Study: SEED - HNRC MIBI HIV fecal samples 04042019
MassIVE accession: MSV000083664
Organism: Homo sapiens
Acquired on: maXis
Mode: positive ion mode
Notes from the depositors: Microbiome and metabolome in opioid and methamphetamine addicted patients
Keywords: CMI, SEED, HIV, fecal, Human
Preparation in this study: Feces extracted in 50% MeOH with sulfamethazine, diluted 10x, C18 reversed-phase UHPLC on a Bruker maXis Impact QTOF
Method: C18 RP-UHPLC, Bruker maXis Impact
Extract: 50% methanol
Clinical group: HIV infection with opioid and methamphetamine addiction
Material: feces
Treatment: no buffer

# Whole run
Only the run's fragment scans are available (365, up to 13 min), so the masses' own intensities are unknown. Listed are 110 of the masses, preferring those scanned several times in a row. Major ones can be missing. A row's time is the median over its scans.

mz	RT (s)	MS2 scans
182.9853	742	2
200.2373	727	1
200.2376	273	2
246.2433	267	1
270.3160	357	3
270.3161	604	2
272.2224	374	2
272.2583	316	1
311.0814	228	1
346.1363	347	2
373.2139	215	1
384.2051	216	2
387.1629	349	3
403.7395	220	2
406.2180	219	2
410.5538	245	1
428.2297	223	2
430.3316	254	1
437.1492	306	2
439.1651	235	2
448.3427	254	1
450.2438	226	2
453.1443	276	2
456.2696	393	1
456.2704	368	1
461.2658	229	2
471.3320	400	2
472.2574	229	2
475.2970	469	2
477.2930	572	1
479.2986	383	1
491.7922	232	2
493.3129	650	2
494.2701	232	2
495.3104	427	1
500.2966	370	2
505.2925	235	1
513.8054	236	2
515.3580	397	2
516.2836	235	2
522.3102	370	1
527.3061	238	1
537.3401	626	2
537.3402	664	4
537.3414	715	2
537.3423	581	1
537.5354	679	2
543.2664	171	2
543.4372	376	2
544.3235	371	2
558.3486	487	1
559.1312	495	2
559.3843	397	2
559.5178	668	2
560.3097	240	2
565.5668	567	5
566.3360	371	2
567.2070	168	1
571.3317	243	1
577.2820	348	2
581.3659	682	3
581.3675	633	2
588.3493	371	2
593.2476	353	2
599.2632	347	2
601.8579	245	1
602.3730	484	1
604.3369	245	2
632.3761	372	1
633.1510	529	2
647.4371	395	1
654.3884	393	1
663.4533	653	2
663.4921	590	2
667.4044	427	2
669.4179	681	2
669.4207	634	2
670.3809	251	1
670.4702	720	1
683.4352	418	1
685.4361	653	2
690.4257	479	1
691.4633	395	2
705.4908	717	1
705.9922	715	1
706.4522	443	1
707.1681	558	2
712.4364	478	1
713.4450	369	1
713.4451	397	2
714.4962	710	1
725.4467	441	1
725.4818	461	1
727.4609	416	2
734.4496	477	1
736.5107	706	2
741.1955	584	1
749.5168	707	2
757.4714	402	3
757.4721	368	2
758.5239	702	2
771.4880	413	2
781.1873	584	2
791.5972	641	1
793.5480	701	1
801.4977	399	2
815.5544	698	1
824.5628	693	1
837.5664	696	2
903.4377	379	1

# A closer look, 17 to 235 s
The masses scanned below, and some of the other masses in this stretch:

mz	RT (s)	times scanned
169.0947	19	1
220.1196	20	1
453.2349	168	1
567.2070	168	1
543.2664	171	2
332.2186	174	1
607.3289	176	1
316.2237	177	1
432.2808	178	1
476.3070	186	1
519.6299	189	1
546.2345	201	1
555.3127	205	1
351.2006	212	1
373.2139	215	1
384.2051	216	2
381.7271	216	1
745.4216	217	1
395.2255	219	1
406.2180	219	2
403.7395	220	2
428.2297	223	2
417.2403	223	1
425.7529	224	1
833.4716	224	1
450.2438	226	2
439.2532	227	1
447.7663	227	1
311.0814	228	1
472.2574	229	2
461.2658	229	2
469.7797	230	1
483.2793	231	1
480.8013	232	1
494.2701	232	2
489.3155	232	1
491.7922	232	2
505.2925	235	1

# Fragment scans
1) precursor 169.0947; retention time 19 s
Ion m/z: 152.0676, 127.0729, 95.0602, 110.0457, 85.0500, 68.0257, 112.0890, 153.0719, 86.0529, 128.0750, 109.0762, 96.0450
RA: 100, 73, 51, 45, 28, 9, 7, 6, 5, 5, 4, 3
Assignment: Mass differences fit NH3 to 152.0676. [M+H]+ of C4H8N8; best candidate, uncertain: 2-(4,6-diamino-1,3,5-triazin-2-yl)guanidine, NC(N)=Nc1nc(N)nc(N)n1. Estimated probability 0.66.
Ranked candidates for C4H8N8 [M+H]+:
  2-(4,6-diamino-1,3,5-triazin-2-yl)guanidine, NC(N)=Nc1nc(N)nc(N)n1 0.66
  none of these 0.34

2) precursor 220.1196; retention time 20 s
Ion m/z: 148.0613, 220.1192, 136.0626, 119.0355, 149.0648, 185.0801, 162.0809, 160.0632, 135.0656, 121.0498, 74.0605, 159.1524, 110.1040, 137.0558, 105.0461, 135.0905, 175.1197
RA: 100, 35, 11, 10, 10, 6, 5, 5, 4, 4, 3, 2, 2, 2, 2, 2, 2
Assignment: [M+H]+ of C10H13N5O; best candidate, uncertain: Zeatin, CC(=CCNc1nc[nH]c2ncnc1-2)CO. Estimated probability 0.58.
Ranked candidates for C10H13N5O [M+H]+:
  Zeatin, CC(=CCNc1nc[nH]c2ncnc1-2)CO 0.58
  3-ethyl-1-(7H-purin-6-yl)azetidin-3-ol, CCC1(O)CN(c2ncnc3nc[nH]c23)C1 0.09
  none of these 0.33

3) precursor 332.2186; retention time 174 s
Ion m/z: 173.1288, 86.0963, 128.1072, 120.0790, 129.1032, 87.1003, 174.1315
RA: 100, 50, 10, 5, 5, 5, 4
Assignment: Fragments: 173.1288 C8H17N2O2+, 129.1032 C6H13N2O+, 128.1072 C7H14NO+, 86.0963 C5H12N+. Likely formula C15H29N3O5 ([M+H]+, ion C15H30N3O5+). Estimated probability 0.96.
Ranked candidates for C15H29N3O5 [M+H]+:
  Ser-Ile-Ile, CCC(C)C(NC(=O)C(NC(=O)C(N)CO)C(C)CC)C(=O)O 0.16
  Ser-Ile-Leu, CCC(C)C(NC(=O)C(N)CO)C(=O)NC(CC(C)C)C(=O)O 0.10
  Ser-Leu-Leu, CC(C)CC(NC(=O)C(CC(C)C)NC(=O)C(N)CO)C(=O)O 0.04
  Ser-Leu-Ile, CCC(C)C(NC(=O)C(CC(C)C)NC(=O)C(N)CO)C(=O)O 0.04
  none of these 0.66

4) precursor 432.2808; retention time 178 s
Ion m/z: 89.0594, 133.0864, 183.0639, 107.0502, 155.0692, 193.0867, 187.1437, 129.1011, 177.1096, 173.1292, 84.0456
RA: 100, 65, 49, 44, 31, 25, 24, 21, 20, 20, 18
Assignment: [M+NH4]+ of C18H38O10, probably Nonaethylene glycol, OCCOCCOCCOCCOCCOCCOCCOCCOCCO. Estimated probability 0.72. Likely class: Organooxygen compounds.
Ranked candidates for C18H38O10 [M+NH4]+:
  Nonaethylene glycol, OCCOCCOCCOCCOCCOCCOCCOCCOCCO 0.72
  none of these 0.28

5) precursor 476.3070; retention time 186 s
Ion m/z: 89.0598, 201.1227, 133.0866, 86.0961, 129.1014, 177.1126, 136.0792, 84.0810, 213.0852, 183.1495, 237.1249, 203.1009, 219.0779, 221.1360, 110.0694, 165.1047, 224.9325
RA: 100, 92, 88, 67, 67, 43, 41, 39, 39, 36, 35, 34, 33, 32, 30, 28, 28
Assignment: Tentative composition C20H46NO11+. A better scan would help confirm this. Some main peaks are unassigned, so the spectrum may be mixed.

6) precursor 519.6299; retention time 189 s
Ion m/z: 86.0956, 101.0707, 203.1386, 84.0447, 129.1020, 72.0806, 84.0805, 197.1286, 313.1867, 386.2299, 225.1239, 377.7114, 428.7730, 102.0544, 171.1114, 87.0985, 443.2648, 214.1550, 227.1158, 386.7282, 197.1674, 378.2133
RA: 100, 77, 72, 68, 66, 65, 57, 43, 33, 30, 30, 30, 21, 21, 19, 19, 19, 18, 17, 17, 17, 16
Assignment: Small ions: 101.0707 C4H9N2O+, 86.0956 C5H12N+, 84.0805 C5H10N+, 84.0447 C4H6NO+, 72.0806 C4H10N+.

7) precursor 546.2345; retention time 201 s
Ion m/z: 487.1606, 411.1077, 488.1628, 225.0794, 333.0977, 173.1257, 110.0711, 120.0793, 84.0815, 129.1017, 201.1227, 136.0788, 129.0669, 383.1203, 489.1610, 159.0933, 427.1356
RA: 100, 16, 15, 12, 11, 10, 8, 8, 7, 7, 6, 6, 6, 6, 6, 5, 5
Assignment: Mass differences fit C3H9N to 487.1606. Small ions: 84.0815 C5H10N+.

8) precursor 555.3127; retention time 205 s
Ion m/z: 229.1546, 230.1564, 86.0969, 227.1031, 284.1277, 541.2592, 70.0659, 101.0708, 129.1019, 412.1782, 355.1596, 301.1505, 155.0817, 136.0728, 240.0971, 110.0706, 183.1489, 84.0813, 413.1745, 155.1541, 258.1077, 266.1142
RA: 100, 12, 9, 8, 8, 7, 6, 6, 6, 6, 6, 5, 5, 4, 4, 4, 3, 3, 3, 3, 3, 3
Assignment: Small ions: 101.0708 C4H9N2O+, 86.0969 C5H12N+, 70.0659 C4H8N+.

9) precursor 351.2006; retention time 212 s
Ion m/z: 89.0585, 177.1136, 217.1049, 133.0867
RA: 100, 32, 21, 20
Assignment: Tentative composition C16H31O8+. Estimated probability 0.68.
Ranked candidates for C16H30O8 [M+H]+:
  CC(OCCOCCOCCOC(C)OCC1CO1)OCC1CO1 0.27
  none of these 0.73

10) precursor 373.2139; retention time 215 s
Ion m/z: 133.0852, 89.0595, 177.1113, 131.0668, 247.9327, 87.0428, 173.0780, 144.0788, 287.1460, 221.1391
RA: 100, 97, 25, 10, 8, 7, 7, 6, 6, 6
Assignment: Probably not a sample metabolite as such: magnesium adduct ion, MgC17H35NO4S+. Estimated probability 0.54.

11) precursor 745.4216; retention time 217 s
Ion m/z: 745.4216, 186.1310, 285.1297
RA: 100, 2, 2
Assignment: Tentative composition C32H66NaO17+. A better scan would help confirm this.

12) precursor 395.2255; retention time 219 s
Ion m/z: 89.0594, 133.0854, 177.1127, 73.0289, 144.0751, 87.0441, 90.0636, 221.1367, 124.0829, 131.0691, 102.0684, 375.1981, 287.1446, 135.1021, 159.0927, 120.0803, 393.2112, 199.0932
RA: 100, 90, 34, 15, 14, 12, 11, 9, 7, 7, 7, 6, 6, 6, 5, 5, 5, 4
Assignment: Probably not a sample metabolite as such: magnesium adduct ion, MgC18H33N3O5+. Estimated probability 0.52.

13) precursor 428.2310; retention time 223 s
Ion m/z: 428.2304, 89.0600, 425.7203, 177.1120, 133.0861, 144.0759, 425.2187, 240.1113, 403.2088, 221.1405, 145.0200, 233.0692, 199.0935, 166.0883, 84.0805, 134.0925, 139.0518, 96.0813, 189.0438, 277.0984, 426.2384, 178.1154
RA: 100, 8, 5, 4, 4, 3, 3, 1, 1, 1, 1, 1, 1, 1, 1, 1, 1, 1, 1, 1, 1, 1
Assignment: Small ions: 96.0813 C6H10N+, 89.0600 C4H9O2+, 84.0805 C5H10N+.

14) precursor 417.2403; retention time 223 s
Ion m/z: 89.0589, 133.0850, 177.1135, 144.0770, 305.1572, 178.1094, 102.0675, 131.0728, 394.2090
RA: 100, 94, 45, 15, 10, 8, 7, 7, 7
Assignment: Probably not a sample metabolite as such: magnesium adduct ion, MgC13H37N4O9+. Estimated probability 0.59.

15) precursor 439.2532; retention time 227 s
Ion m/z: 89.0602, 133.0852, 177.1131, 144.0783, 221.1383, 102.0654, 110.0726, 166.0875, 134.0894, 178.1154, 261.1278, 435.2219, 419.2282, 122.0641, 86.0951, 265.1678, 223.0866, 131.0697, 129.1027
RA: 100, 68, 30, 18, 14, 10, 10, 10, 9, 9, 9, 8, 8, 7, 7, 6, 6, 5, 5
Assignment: Small ions: 89.0602 C4H9O2+, 86.0951 C5H12N+.

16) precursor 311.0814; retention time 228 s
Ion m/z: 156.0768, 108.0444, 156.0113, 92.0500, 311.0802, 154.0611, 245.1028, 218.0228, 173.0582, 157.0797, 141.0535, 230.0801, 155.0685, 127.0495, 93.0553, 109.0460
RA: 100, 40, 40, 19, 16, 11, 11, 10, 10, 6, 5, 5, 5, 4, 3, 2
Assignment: [M+H]+ of C12H14N4O4S, probably Sulfadimethoxine, COc1cc(NS(=O)(=O)c2ccc(N)cc2)nc(OC)n1. Estimated probability 0.79.
Ranked candidates for C12H14N4O4S [M+H]+:
  Sulfadimethoxine, COc1cc(NS(=O)(=O)c2ccc(N)cc2)nc(OC)n1 0.79
  sulphamoprine, COc1cc(OC)nc(NS(=O)(=O)c2ccc(N)cc2)n1 0.09
  Sulfadoxine, COc1ncnc(NS(=O)(=O)c2ccc(N)cc2)c1OC 0.05
  none of these 0.07

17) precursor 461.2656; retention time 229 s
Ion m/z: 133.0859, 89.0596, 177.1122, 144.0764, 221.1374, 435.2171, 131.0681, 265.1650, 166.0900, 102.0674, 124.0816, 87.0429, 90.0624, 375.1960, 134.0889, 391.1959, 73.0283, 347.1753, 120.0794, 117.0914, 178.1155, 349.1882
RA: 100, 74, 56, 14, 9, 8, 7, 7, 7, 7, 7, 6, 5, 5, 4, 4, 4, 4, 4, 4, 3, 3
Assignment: Small ions: 89.0596 C4H9O2+, 87.0429 C4H7O2+.

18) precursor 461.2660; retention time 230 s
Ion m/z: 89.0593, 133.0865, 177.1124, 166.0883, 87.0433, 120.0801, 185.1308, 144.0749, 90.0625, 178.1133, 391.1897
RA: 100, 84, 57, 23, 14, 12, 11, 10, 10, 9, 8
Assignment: Small ions: 89.0593 C4H9O2+, 87.0433 C4H7O2+.

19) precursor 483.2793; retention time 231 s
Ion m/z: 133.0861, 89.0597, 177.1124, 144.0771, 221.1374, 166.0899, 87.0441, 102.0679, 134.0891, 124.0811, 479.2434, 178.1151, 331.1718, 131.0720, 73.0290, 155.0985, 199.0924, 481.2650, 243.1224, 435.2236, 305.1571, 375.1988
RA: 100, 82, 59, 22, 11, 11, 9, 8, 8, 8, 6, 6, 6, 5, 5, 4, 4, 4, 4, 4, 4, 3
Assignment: Small ions: 89.0597 C4H9O2+, 87.0441 C4H7O2+, 73.0290 C3H5O2+.

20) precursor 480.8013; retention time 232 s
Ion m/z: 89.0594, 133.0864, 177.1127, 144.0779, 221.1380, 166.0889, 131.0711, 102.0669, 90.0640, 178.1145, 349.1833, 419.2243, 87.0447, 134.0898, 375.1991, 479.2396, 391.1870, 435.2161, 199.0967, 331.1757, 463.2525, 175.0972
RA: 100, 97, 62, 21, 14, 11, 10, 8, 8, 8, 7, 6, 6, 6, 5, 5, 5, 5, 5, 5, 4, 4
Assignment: Small ions: 89.0594 C4H9O2+, 87.0447 C4H7O2+.

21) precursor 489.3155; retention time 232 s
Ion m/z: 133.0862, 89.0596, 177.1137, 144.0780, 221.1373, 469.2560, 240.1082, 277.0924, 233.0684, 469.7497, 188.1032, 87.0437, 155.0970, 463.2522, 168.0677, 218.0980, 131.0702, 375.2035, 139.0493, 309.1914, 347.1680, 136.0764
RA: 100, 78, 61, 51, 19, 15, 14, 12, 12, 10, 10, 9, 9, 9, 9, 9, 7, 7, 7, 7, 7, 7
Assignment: Small ions: 136.0764 C8H10NO+, 89.0596 C4H9O2+, 87.0437 C4H7O2+. Ranked ion formulas (unconfirmed): C24H45N2O8+ 0.08.

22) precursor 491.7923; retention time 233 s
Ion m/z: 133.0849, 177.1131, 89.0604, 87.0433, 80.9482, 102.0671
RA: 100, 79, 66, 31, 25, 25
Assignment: Small ions: 89.0604 C4H9O2+, 87.0433 C4H7O2+.

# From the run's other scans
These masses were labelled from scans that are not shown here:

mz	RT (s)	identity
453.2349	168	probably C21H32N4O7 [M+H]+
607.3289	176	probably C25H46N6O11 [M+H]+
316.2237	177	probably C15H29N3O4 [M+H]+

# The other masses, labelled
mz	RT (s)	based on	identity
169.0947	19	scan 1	tentatively 2-(4,6-diamino-1,3,5-triazin-2-yl)guanidine, C4H8N8 [M+H]+
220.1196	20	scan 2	tentatively Zeatin, C10H13N5O [M+H]+
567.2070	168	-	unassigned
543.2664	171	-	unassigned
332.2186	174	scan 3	probably C15H29N3O5 [M+H]+
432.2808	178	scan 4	likely Nonaethylene glycol, C18H38O10 [M+NH4]+, usually a lab contaminant
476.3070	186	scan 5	tentatively C20H46NO11+ (the spectrum may be mixed)
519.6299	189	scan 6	unassigned
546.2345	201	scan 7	unassigned
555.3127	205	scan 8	unassigned
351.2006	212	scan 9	tentatively C16H31O8+, in a PEG-type series, so probably a contaminant
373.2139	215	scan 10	probably a magnesium adduct ion, in a PEG-type series, so probably a contaminant
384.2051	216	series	probably a PEG-type polymer or detergent, one of a series with steps of C2H4O
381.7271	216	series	probably a PEG-type polymer or detergent, one of a series with steps of C2H4O
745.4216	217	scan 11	tentatively C32H66NaO17+
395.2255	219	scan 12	probably a magnesium adduct ion, in a PEG-type series, so probably a contaminant
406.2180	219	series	probably a PEG-type polymer or detergent, one of a series with steps of C2H4O
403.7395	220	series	probably a PEG-type polymer or detergent, one of a series with steps of C2H4O
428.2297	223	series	probably a PEG-type polymer or detergent, one of a series with steps of C2H4O
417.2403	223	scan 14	probably a magnesium adduct ion, in a PEG-type series, so probably a contaminant
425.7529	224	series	probably a PEG-type polymer or detergent, one of a series with steps of C2H4O
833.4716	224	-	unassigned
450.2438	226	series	probably a PEG-type polymer or detergent, one of a series with steps of C2H4O
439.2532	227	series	probably a PEG-type polymer or detergent, one of a series with steps of C2H4O
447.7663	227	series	probably a PEG-type polymer or detergent, one of a series with steps of C2H4O
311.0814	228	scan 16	likely Sulfadimethoxine, C12H14N4O4S [M+H]+, often an added standard
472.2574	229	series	probably a PEG-type polymer or detergent, one of a series with steps of C2H4O
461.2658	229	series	probably a PEG-type polymer or detergent, one of a series with steps of C2H4O
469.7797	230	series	probably a PEG-type polymer or detergent, one of a series with steps of C2H4O
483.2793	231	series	probably a PEG-type polymer or detergent, one of a series with steps of C2H4O
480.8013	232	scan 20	unassigned
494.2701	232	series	probably a PEG-type polymer or detergent, one of a series with steps of C2H4O
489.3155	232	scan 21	unassigned
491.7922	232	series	probably a PEG-type polymer or detergent, one of a series with steps of C2H4O
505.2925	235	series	probably a PEG-type polymer or detergent, one of a series with steps of C2H4O